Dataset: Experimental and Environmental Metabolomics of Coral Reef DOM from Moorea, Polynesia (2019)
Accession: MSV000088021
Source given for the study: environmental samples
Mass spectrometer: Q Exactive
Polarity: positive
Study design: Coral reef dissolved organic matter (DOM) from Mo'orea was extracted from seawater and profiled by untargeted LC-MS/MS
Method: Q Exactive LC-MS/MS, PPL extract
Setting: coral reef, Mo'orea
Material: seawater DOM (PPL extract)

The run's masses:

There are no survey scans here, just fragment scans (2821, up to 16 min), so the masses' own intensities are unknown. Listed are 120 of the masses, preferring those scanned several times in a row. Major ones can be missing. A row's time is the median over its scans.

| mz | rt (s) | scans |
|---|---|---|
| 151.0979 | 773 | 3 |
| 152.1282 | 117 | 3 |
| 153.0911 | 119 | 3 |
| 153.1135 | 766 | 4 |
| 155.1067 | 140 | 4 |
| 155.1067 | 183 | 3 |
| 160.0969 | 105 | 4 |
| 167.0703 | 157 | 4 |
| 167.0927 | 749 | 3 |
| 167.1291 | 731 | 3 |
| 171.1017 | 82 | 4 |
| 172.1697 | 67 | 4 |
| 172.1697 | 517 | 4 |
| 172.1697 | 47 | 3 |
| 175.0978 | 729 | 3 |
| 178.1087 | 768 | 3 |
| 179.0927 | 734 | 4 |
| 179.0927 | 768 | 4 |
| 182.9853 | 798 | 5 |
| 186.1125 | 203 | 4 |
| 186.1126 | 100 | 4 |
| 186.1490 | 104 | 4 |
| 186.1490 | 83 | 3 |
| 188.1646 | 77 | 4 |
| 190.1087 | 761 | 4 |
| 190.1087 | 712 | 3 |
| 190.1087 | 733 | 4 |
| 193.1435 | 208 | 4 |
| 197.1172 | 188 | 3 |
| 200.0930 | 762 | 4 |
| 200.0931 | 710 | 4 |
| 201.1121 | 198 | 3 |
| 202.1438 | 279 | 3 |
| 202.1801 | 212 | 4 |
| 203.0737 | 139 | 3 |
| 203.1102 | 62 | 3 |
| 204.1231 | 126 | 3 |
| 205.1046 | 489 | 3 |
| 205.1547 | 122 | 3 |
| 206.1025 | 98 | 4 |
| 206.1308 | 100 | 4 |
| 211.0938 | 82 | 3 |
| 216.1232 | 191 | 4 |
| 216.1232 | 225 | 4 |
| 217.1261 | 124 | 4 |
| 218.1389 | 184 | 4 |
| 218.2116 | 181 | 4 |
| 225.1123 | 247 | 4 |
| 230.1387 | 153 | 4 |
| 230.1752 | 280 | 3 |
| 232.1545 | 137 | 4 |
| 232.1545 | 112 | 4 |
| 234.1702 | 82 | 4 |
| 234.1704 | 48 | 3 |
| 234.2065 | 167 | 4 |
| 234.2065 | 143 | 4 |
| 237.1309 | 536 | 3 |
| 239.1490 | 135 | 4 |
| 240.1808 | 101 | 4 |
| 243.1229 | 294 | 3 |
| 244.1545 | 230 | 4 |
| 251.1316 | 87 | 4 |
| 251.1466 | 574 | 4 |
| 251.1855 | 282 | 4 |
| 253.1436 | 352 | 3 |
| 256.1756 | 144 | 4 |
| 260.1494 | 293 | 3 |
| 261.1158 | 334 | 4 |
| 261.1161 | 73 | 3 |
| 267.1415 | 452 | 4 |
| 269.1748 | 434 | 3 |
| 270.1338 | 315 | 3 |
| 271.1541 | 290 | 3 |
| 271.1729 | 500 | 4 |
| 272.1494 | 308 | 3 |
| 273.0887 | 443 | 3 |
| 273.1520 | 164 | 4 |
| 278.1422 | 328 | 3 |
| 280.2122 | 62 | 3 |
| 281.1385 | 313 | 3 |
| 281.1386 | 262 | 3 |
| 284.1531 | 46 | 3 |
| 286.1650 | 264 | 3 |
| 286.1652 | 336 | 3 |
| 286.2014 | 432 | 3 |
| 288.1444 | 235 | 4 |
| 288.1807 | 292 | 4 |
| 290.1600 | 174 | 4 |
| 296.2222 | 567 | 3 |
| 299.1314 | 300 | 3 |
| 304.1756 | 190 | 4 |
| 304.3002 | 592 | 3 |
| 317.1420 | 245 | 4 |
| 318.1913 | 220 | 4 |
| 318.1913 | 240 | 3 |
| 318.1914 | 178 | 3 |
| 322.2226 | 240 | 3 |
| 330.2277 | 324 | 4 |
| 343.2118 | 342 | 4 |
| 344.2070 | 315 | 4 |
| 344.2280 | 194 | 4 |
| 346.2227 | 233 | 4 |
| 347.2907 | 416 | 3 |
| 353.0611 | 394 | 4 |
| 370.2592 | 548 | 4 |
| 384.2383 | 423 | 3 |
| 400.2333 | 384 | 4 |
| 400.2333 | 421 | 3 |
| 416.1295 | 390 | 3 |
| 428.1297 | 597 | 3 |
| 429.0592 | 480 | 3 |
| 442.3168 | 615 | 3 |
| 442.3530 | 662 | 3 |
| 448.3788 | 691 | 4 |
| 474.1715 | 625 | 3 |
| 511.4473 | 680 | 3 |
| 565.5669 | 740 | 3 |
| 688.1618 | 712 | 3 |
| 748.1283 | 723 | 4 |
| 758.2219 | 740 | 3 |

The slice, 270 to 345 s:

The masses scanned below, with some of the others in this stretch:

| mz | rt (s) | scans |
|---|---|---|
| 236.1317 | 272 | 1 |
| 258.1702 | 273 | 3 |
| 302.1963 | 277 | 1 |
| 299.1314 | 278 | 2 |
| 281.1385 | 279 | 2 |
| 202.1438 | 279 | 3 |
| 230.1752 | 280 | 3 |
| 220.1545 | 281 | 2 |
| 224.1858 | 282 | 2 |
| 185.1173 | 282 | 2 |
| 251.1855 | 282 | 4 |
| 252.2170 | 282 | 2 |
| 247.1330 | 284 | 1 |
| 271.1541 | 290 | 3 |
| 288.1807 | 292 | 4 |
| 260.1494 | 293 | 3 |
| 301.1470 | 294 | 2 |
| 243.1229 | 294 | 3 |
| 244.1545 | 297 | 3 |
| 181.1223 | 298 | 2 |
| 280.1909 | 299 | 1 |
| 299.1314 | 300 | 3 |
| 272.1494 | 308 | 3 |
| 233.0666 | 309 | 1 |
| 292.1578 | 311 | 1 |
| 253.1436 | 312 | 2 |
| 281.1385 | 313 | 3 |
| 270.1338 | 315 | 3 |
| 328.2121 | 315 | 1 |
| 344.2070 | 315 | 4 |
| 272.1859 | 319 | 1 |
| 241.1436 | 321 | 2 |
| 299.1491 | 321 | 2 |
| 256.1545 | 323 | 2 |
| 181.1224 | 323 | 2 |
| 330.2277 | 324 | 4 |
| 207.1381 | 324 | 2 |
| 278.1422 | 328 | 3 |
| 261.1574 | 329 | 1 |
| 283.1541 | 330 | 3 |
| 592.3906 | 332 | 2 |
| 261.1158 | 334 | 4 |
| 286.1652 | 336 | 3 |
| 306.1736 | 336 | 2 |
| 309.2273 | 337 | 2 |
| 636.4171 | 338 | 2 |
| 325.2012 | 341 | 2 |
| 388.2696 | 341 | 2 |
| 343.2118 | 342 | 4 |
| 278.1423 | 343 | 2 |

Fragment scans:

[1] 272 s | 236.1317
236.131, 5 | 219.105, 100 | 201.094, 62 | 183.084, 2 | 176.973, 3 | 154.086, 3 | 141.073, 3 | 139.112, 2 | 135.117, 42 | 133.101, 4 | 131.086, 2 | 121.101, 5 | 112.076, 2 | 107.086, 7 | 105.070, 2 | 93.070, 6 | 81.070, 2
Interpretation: Ion formula C10H22NO3S+; adduct and structure open. Confidence 1.00.
Fragment ions: 236.131 = precursor; 219.105 = C10H19O3S+; 201.094 = C10H17O2S+; 135.117 = C10H15+; 107.086 = C8H11+; 93.070 = C7H9+

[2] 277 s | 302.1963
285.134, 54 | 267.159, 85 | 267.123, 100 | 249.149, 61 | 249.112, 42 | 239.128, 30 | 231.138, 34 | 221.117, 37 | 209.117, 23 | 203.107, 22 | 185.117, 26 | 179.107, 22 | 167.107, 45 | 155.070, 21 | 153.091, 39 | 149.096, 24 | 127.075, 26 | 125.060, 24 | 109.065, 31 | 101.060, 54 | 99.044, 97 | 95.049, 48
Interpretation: C15H28NO5+; most likely C15H24O5 as [M+NH4]+. No structure assigned. Confidence 0.85.
Fragment ions: 267.159 = C15H23O4+; 249.149 = C15H21O3+; 239.128 = C13H19O4+; 231.138 = C15H19O2+; 221.117 = C13H17O3+; 209.117 = C12H17O3+; 203.107 = C13H15O2+; 185.117 = C10H17O3+; 167.107 = C10H15O2+; 155.070 = C8H11O3+; 153.091 = C9H13O2+; 127.075 = C7H11O2+; 125.060 = C7H9O2+; 109.065 = C7H9O+; 101.060 = C5H9O2+; 99.044 = C5H7O2+; 95.049 = C6H7O+

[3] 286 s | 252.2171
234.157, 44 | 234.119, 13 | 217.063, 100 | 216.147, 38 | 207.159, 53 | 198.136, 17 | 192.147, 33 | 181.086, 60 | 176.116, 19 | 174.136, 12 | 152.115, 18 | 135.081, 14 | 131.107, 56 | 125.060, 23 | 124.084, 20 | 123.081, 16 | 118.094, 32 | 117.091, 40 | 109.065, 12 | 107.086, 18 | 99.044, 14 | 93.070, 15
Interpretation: C12H30NO4+; most likely C12H26O4 as [M+NH4]+. No structure assigned. Some main peaks are unassigned, so the spectrum may be mixed.

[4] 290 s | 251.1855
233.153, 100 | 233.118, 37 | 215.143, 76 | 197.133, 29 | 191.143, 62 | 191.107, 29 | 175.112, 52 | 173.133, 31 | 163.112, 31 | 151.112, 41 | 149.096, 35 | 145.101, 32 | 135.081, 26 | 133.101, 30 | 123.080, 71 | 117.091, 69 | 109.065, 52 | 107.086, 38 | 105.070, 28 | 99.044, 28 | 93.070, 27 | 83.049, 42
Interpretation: C12H27O5+; most likely C12H26O5 as [M+H]+. No structure assigned. Confidence 0.95.
Fragment ions: 163.112 = C11H15O+; 151.112 = C10H15O+; 117.091 = C6H13O2+; 109.065 = C7H9O+; 107.086 = C8H11+; 105.070 = C8H9+; 99.044 = C5H7O2+; 93.070 = C7H9+; 83.049 = C5H7O+

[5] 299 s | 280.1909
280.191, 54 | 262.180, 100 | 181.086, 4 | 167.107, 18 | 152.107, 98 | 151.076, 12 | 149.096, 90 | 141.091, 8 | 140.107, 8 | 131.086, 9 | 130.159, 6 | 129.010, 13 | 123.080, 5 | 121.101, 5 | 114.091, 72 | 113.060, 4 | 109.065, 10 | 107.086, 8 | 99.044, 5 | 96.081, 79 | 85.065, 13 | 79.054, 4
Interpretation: Ion formula C16H26NO3+; adduct and structure open. Confidence 0.99.
Fragment ions: 280.191 = precursor; 262.180 = C16H24NO2+; 181.086 = C10H13O3+; 167.107 = C10H15O2+; 152.107 = C9H14NO+; 151.076 = C9H11O2+; 141.091 = C8H13O2+; 140.107 = C8H14NO+; 131.086 = C10H11+; 130.159 = C8H20N+; 114.091 = C6H12NO+; 113.060 = C6H9O2+; 109.065 = C7H9O+; 107.086 = C8H11+; 99.044 = C5H7O2+; 96.081 = C6H10N+; 85.065 = C5H9O+

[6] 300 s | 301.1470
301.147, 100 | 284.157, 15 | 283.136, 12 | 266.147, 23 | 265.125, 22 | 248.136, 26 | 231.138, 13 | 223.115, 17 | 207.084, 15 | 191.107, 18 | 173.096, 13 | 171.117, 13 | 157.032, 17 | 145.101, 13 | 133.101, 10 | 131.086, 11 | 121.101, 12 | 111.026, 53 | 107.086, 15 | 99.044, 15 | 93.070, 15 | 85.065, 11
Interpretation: Neutral losses: H2O to 283.136, 2 H2O to 265.125. Small ions: 171.117 C13H15+, 145.101 C11H13+, 131.086 C10H11+, 107.086 C8H11+, 99.044 C5H7O2+, 93.070 C7H9+, 85.065 C5H9O+. No confident formula. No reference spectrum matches.

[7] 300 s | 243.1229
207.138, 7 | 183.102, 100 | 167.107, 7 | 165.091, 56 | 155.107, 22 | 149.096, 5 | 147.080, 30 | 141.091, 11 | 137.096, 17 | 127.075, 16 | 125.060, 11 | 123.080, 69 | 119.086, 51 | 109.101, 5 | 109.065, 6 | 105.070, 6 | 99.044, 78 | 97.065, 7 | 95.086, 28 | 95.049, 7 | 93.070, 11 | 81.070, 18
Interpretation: C12H19O5+; most likely C12H18O5 as [M+H]+. No structure assigned. Confidence 0.88.
Fragment ions: 183.102 = C10H15O3+; 167.107 = C10H15O2+; 165.091 = C10H13O2+; 155.107 = C9H15O2+; 147.080 = C10H11O+; 141.091 = C8H13O2+; 137.096 = C9H13O+; 127.075 = C7H11O2+; 125.060 = C7H9O2+; 119.086 = C9H11+; 109.101 = C8H13+; 109.065 = C7H9O+; 105.070 = C8H9+; 99.044 = C5H7O2+; 97.065 = C6H9O+; 95.086 = C7H11+; 95.049 = C6H7O+; 93.070 = C7H9+; 81.070 = C6H9+

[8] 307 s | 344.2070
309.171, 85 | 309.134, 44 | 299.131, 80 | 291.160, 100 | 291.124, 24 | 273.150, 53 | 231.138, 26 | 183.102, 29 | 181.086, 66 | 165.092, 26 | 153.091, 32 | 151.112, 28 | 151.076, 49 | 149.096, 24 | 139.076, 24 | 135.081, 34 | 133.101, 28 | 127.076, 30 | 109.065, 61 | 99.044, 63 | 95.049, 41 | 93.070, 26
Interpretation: C17H30NO6+; most likely C17H26O6 as [M+NH4]+. No structure assigned. Confidence 0.98.
Fragment ions: 231.138 = C15H19O2+; 183.102 = C10H15O3+; 181.086 = C10H13O3+; 165.092 = C10H13O2+; 153.091 = C9H13O2+; 151.112 = C10H15O+; 151.076 = C9H11O2+; 139.076 = C8H11O2+; 127.076 = C7H11O2+; 109.065 = C7H9O+; 99.044 = C5H7O2+; 95.049 = C6H7O+; 93.070 = C7H9+

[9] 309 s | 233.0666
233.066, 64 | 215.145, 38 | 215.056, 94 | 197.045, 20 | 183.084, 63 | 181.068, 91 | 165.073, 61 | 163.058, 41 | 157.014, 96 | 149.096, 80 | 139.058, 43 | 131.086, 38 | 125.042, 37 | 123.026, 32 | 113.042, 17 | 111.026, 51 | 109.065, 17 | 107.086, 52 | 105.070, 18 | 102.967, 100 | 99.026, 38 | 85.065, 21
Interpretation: Ion formula probably C10H17O2S2+. Confidence 0.75.
Fragment ions: 233.066 = precursor; 215.056 = C10H15OS2+; 197.045 = C10H13S2+; 183.084 = C10H15OS+; 181.068 = C10H13OS+; 165.073 = C10H13S+; 163.058 = C10H11S+; 157.014 = C7H9S2+; 139.058 = C8H11S+; 131.086 = C10H11+; 125.042 = C7H9S+; 123.026 = C7H7S+; 113.042 = C6H9S+; 111.026 = C6H7S+; 109.065 = C7H9O+; 107.086 = C8H11+; 105.070 = C8H9+; 102.967 = C3H3S2+; 99.026 = C5H7S+; 85.065 = C5H9O+

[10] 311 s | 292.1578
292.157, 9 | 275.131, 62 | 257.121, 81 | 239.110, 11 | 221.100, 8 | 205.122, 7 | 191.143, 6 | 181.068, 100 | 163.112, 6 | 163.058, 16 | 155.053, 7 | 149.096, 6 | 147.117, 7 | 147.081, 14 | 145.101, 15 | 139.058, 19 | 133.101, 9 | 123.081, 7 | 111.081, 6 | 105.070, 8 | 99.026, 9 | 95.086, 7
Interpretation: C13H26NO4S+; most likely C13H22O4S as [M+NH4]+. No structure assigned. Confidence 0.97.
Fragment ions: 292.157 = precursor; 275.131 = C13H23O4S+; 257.121 = C13H21O3S+; 239.110 = C13H19O2S+; 221.100 = C13H17OS+; 205.122 = C13H17O2+; 191.143 = C13H19O+; 181.068 = C10H13OS+; 163.112 = C11H15O+; 163.058 = C10H11S+; 155.053 = C8H11OS+; 147.117 = C11H15+; 147.081 = C10H11O+; 145.101 = C11H13+; 139.058 = C8H11S+; 111.081 = C7H11O+; 105.070 = C8H9+; 99.026 = C5H7S+; 95.086 = C7H11+

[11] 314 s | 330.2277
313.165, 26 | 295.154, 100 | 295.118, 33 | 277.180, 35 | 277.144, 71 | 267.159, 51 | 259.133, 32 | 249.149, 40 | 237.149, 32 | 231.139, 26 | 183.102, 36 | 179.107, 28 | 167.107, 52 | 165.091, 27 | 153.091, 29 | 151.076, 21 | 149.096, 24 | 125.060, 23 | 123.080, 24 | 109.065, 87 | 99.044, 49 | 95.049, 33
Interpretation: C17H32NO5+; most likely C17H28O5 as [M+NH4]+. No structure assigned. Confidence 0.97.
Fragment ions: 277.180 = C17H25O3+; 267.159 = C15H23O4+; 249.149 = C15H21O3+; 237.149 = C14H21O3+; 231.139 = C15H19O2+; 183.102 = C10H15O3+; 179.107 = C11H15O2+; 167.107 = C10H15O2+; 165.091 = C10H13O2+; 153.091 = C9H13O2+; 151.076 = C9H11O2+; 125.060 = C7H9O2+; 109.065 = C7H9O+; 99.044 = C5H7O2+; 95.049 = C6H7O+

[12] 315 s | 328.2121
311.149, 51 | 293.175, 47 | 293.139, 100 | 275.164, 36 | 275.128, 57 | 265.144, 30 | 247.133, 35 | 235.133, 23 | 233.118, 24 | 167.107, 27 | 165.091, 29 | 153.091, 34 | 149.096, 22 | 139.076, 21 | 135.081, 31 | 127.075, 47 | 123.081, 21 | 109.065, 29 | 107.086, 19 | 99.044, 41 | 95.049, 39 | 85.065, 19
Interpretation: C17H30NO5+; most likely C17H26O5 as [M+NH4]+. No structure assigned. Confidence 0.83.
Fragment ions: 293.175 = C17H25O4+; 275.164 = C17H23O3+; 265.144 = C15H21O4+; 247.133 = C15H19O3+; 235.133 = C14H19O3+; 233.118 = C14H17O3+; 167.107 = C10H15O2+; 165.091 = C10H13O2+; 153.091 = C9H13O2+; 139.076 = C8H11O2+; 127.075 = C7H11O2+; 109.065 = C7H9O+; 107.086 = C8H11+; 99.044 = C5H7O2+; 95.049 = C6H7O+; 85.065 = C5H9O+

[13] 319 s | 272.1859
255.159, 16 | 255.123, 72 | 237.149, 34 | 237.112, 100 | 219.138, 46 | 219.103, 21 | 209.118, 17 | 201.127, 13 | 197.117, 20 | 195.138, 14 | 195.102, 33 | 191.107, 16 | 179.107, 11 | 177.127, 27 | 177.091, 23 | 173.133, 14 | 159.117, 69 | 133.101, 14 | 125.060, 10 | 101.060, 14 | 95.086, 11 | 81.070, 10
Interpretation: C14H26NO4+; most likely C14H22O4 as [M+NH4]+. No structure assigned. Confidence 0.99.
Fragment ions: 255.159 = C14H23O4+; 237.149 = C14H21O3+; 219.138 = C14H19O2+; 209.118 = C12H17O3+; 201.127 = C14H17O+; 197.117 = C11H17O3+; 195.138 = C12H19O2+; 195.102 = C11H15O3+; 191.107 = C12H15O2+; 179.107 = C11H15O2+; 177.127 = C12H17O+; 177.091 = C11H13O2+; 173.133 = C13H17+; 159.117 = C12H15+; 125.060 = C7H9O2+; 101.060 = C5H9O2+; 95.086 = C7H11+; 81.070 = C6H9+

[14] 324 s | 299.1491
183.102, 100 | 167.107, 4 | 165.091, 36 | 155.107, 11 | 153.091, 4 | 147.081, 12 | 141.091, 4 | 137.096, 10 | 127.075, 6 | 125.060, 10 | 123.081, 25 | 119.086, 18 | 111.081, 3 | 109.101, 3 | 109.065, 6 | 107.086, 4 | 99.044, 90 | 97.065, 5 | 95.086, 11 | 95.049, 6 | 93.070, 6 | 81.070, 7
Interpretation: C15H23O6+; most likely C15H22O6 as [M+H]+. No structure assigned. Confidence 0.94.
Fragment ions: 183.102 = C10H15O3+; 165.091 = C10H13O2+; 155.107 = C9H15O2+; 147.081 = C10H11O+; 141.091 = C8H13O2+; 137.096 = C9H13O+; 127.075 = C7H11O2+; 125.060 = C7H9O2+; 119.086 = C9H11+; 109.065 = C7H9O+; 99.044 = C5H7O2+; 97.065 = C6H9O+; 95.086 = C7H11+; 95.049 = C6H7O+; 93.070 = C7H9+; 81.070 = C6H9+

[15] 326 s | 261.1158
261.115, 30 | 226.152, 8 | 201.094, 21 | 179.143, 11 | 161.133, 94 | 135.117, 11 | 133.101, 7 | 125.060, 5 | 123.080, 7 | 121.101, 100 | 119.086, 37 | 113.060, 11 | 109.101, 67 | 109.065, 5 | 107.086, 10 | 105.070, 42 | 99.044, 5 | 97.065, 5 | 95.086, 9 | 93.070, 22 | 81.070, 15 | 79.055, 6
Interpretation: C12H21O4S+; most likely C12H20O4S as [M+H]+. No structure assigned. Confidence 0.73.
Fragment ions: 261.115 = precursor; 201.094 = C10H17O2S+; 179.143 = C12H19O+; 161.133 = C12H17+; 135.117 = C10H15+; 125.060 = C7H9O2+; 119.086 = C9H11+; 113.060 = C6H9O2+; 109.101 = C8H13+; 109.065 = C7H9O+; 107.086 = C8H11+; 105.070 = C8H9+; 99.044 = C5H7O2+; 97.065 = C6H9O+; 95.086 = C7H11+; 93.070 = C7H9+; 81.070 = C6H9+; 79.055 = C6H7+

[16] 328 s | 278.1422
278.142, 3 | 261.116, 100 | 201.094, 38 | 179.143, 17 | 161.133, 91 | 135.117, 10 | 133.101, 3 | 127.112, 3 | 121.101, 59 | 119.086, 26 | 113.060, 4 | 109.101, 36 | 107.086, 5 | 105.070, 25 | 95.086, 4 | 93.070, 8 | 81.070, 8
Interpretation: C12H24NO4S+; most likely C12H20O4S as [M+NH4]+. No structure assigned. Confidence 0.87.
Fragment ions: 278.142 = precursor; 261.116 = C12H21O4S+; 201.094 = C10H17O2S+; 179.143 = C12H19O+; 135.117 = C10H15+; 119.086 = C9H11+; 109.101 = C8H13+; 107.086 = C8H11+; 105.070 = C8H9+; 93.070 = C7H9+; 81.070 = C6H9+

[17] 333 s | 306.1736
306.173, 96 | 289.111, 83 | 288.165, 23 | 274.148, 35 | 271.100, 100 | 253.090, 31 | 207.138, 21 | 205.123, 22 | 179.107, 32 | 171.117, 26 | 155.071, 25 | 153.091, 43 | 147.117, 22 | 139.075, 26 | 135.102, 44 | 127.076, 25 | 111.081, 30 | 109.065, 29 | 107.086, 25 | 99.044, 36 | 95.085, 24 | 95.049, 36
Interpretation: Ion formula probably C14H28NO4S+. A better scan would help confirm this. Confidence 0.71.
Fragment ions: 306.173 = precursor; 207.138 = C13H19O2+; 205.123 = C13H17O2+; 179.107 = C11H15O2+; 171.117 = C13H15+; 155.071 = C8H11O3+; 153.091 = C9H13O2+; 147.117 = C11H15+; 139.075 = C8H11O2+; 135.102 = C6H15O3+; 127.076 = C7H11O2+; 111.081 = C7H11O+; 109.065 = C7H9O+; 107.086 = C8H11+; 99.044 = C5H7O2+; 95.085 = C7H11+; 95.049 = C6H7O+

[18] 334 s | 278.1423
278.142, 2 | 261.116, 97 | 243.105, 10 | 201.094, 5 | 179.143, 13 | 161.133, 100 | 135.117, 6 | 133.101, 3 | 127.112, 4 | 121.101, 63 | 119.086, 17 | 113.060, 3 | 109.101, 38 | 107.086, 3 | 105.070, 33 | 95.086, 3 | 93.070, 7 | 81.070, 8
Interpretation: C12H24NO4S+; most likely C12H20O4S as [M+NH4]+. No structure assigned. Confidence 0.87.
Fragment ions: 278.142 = precursor; 261.116 = C12H21O4S+; 243.105 = C12H19O3S+; 201.094 = C10H17O2S+; 179.143 = C12H19O+; 135.117 = C10H15+; 127.112 = C8H15O+; 119.086 = C9H11+; 109.101 = C8H13+; 105.070 = C8H9+; 93.070 = C7H9+; 81.070 = C6H9+

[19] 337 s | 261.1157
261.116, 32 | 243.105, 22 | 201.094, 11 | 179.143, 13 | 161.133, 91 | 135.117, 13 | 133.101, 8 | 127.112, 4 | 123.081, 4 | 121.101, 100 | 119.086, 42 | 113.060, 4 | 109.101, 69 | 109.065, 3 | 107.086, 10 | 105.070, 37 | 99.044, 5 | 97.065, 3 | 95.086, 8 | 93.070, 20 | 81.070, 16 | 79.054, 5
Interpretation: C12H21O4S+; most likely C12H20O4S as [M+H]+. No structure assigned. Confidence 0.73.
Fragment ions: 261.116 = precursor; 243.105 = C12H19O3S+; 201.094 = C10H17O2S+; 179.143 = C12H19O+; 161.133 = C12H17+; 135.117 = C10H15+; 119.086 = C9H11+; 109.101 = C8H13+; 107.086 = C8H11+; 105.070 = C8H9+; 99.044 = C5H7O2+; 95.086 = C7H11+; 93.070 = C7H9+; 81.070 = C6H9+; 79.054 = C6H7+

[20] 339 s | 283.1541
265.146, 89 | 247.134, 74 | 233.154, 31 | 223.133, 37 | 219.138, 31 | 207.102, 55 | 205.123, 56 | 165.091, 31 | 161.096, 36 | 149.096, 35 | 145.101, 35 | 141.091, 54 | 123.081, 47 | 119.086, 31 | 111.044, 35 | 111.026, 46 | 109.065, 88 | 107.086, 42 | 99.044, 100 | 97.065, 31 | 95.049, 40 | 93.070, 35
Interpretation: C15H23O5+; most likely C15H22O5 as [M+H]+. No structure assigned. Confidence 0.75.
Fragment ions: 247.134 = C15H19O3+; 223.133 = C13H19O3+; 219.138 = C14H19O2+; 207.102 = C12H15O3+; 205.123 = C13H17O2+; 165.091 = C10H13O2+; 161.096 = C11H13O+; 145.101 = C11H13+; 141.091 = C8H13O2+; 119.086 = C9H11+; 111.044 = C6H7O2+; 109.065 = C7H9O+; 107.086 = C8H11+; 99.044 = C5H7O2+; 97.065 = C6H9O+; 95.049 = C6H7O+; 93.070 = C7H9+
Chance of each structure for C15H22O5 [M+H]+: artemisinin, CC1CCC2C(C)C(=O)OC3OC4(C)CCC1C32OO4 (0.23); CCC1C(=O)OC2OC3(C)CCC4CCCC1C42OO3 (0.07); CC1COC2OC3(C)CCC4C(C)C(=O)CC1C24OO3 (0.06); CC1CCC2CC(=O)OC3(C)OC4(C)CCC1C23OO4 (0.06); CC12CC3OC4CCC(=O)OC4CC3OC1CCCO2 (0.05); none of these (0.53)

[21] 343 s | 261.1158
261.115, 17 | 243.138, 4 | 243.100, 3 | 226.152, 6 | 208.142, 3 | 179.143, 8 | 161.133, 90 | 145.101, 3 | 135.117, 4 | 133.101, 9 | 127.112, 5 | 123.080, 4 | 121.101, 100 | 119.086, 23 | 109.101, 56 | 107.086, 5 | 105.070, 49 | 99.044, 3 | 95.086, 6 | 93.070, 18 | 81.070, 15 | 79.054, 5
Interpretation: C12H21O4S+; most likely C12H20O4S as [M+H]+. No structure assigned. Confidence 0.73.
Fragment ions: 261.115 = precursor; 179.143 = C12H19O+; 161.133 = C12H17+; 127.112 = C8H15O+; 119.086 = C9H11+; 109.101 = C8H13+; 107.086 = C8H11+; 105.070 = C8H9+; 95.086 = C7H11+; 93.070 = C7H9+; 81.070 = C6H9+; 79.054 = C6H7+

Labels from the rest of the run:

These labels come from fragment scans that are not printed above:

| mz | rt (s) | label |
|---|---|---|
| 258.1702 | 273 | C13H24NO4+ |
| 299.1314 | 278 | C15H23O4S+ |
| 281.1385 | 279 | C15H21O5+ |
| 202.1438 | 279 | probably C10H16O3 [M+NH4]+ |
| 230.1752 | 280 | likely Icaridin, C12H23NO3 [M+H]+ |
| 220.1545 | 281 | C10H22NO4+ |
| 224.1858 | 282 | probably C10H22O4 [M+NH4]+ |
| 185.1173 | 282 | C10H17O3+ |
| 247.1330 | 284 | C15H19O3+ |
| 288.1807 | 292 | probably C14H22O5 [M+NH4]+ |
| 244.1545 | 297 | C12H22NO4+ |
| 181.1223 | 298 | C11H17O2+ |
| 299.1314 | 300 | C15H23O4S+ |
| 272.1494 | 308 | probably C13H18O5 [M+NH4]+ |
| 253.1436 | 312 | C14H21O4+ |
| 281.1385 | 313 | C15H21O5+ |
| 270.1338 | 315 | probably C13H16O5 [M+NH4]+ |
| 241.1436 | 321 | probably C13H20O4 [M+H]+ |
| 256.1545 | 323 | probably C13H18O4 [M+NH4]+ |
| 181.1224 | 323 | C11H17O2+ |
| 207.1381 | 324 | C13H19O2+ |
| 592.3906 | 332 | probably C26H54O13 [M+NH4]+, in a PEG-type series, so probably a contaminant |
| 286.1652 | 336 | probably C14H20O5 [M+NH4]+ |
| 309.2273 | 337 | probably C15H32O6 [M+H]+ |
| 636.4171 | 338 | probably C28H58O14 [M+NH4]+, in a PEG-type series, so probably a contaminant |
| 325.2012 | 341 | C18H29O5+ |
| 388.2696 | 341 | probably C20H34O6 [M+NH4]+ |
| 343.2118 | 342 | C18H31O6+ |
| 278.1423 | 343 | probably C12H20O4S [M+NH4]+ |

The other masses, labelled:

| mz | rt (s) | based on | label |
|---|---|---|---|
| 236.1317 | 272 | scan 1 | C10H22NO3S+ |
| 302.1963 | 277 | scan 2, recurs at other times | probably C15H24O5 [M+NH4]+ (perhaps background, or a peak's tail) |
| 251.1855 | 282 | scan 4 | probably C12H26O5 [M+H]+ |
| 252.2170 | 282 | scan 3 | probably C12H26O4 [M+NH4]+ (the spectrum may be mixed) |
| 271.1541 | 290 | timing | probably [M+H]+ of the molecule that gives 288.1807 (C14H22O5) |
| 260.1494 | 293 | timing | probably [M+NH4]+ of the molecule that gives 243.1229 (C12H18O5) |
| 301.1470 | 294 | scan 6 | unknown |
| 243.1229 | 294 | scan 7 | probably C12H18O5 [M+H]+ |
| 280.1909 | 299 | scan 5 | C16H26NO3+ |
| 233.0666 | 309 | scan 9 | tentatively C10H17O2S2+ |
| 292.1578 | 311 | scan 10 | probably C13H22O4S [M+NH4]+ |
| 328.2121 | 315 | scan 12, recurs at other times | probably C17H26O5 [M+NH4]+ (perhaps background, or a peak's tail) |
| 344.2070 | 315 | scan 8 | probably C17H26O6 [M+NH4]+ |
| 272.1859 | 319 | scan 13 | probably C14H22O4 [M+NH4]+ |
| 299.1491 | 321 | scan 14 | probably C15H22O6 [M+H]+ |
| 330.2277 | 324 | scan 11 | probably C17H28O5 [M+NH4]+ |
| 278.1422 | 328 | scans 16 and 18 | probably C12H20O4S [M+NH4]+ |
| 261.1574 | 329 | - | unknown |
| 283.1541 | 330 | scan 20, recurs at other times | probably C15H22O5 [M+H]+ (perhaps background, or a peak's tail) |
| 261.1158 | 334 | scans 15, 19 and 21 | probably C12H20O4S [M+H]+ |
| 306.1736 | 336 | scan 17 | tentatively C14H28NO4S+ |

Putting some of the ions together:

- At 292 s, 2 masses probably come from one molecule, C14H22O5: 288.1807 [M+NH4]+ and 271.1541 [M+H]+.
- At 294 s, 2 masses probably come from one molecule, C12H18O5: 243.1229 [M+H]+ and 260.1494 [M+NH4]+.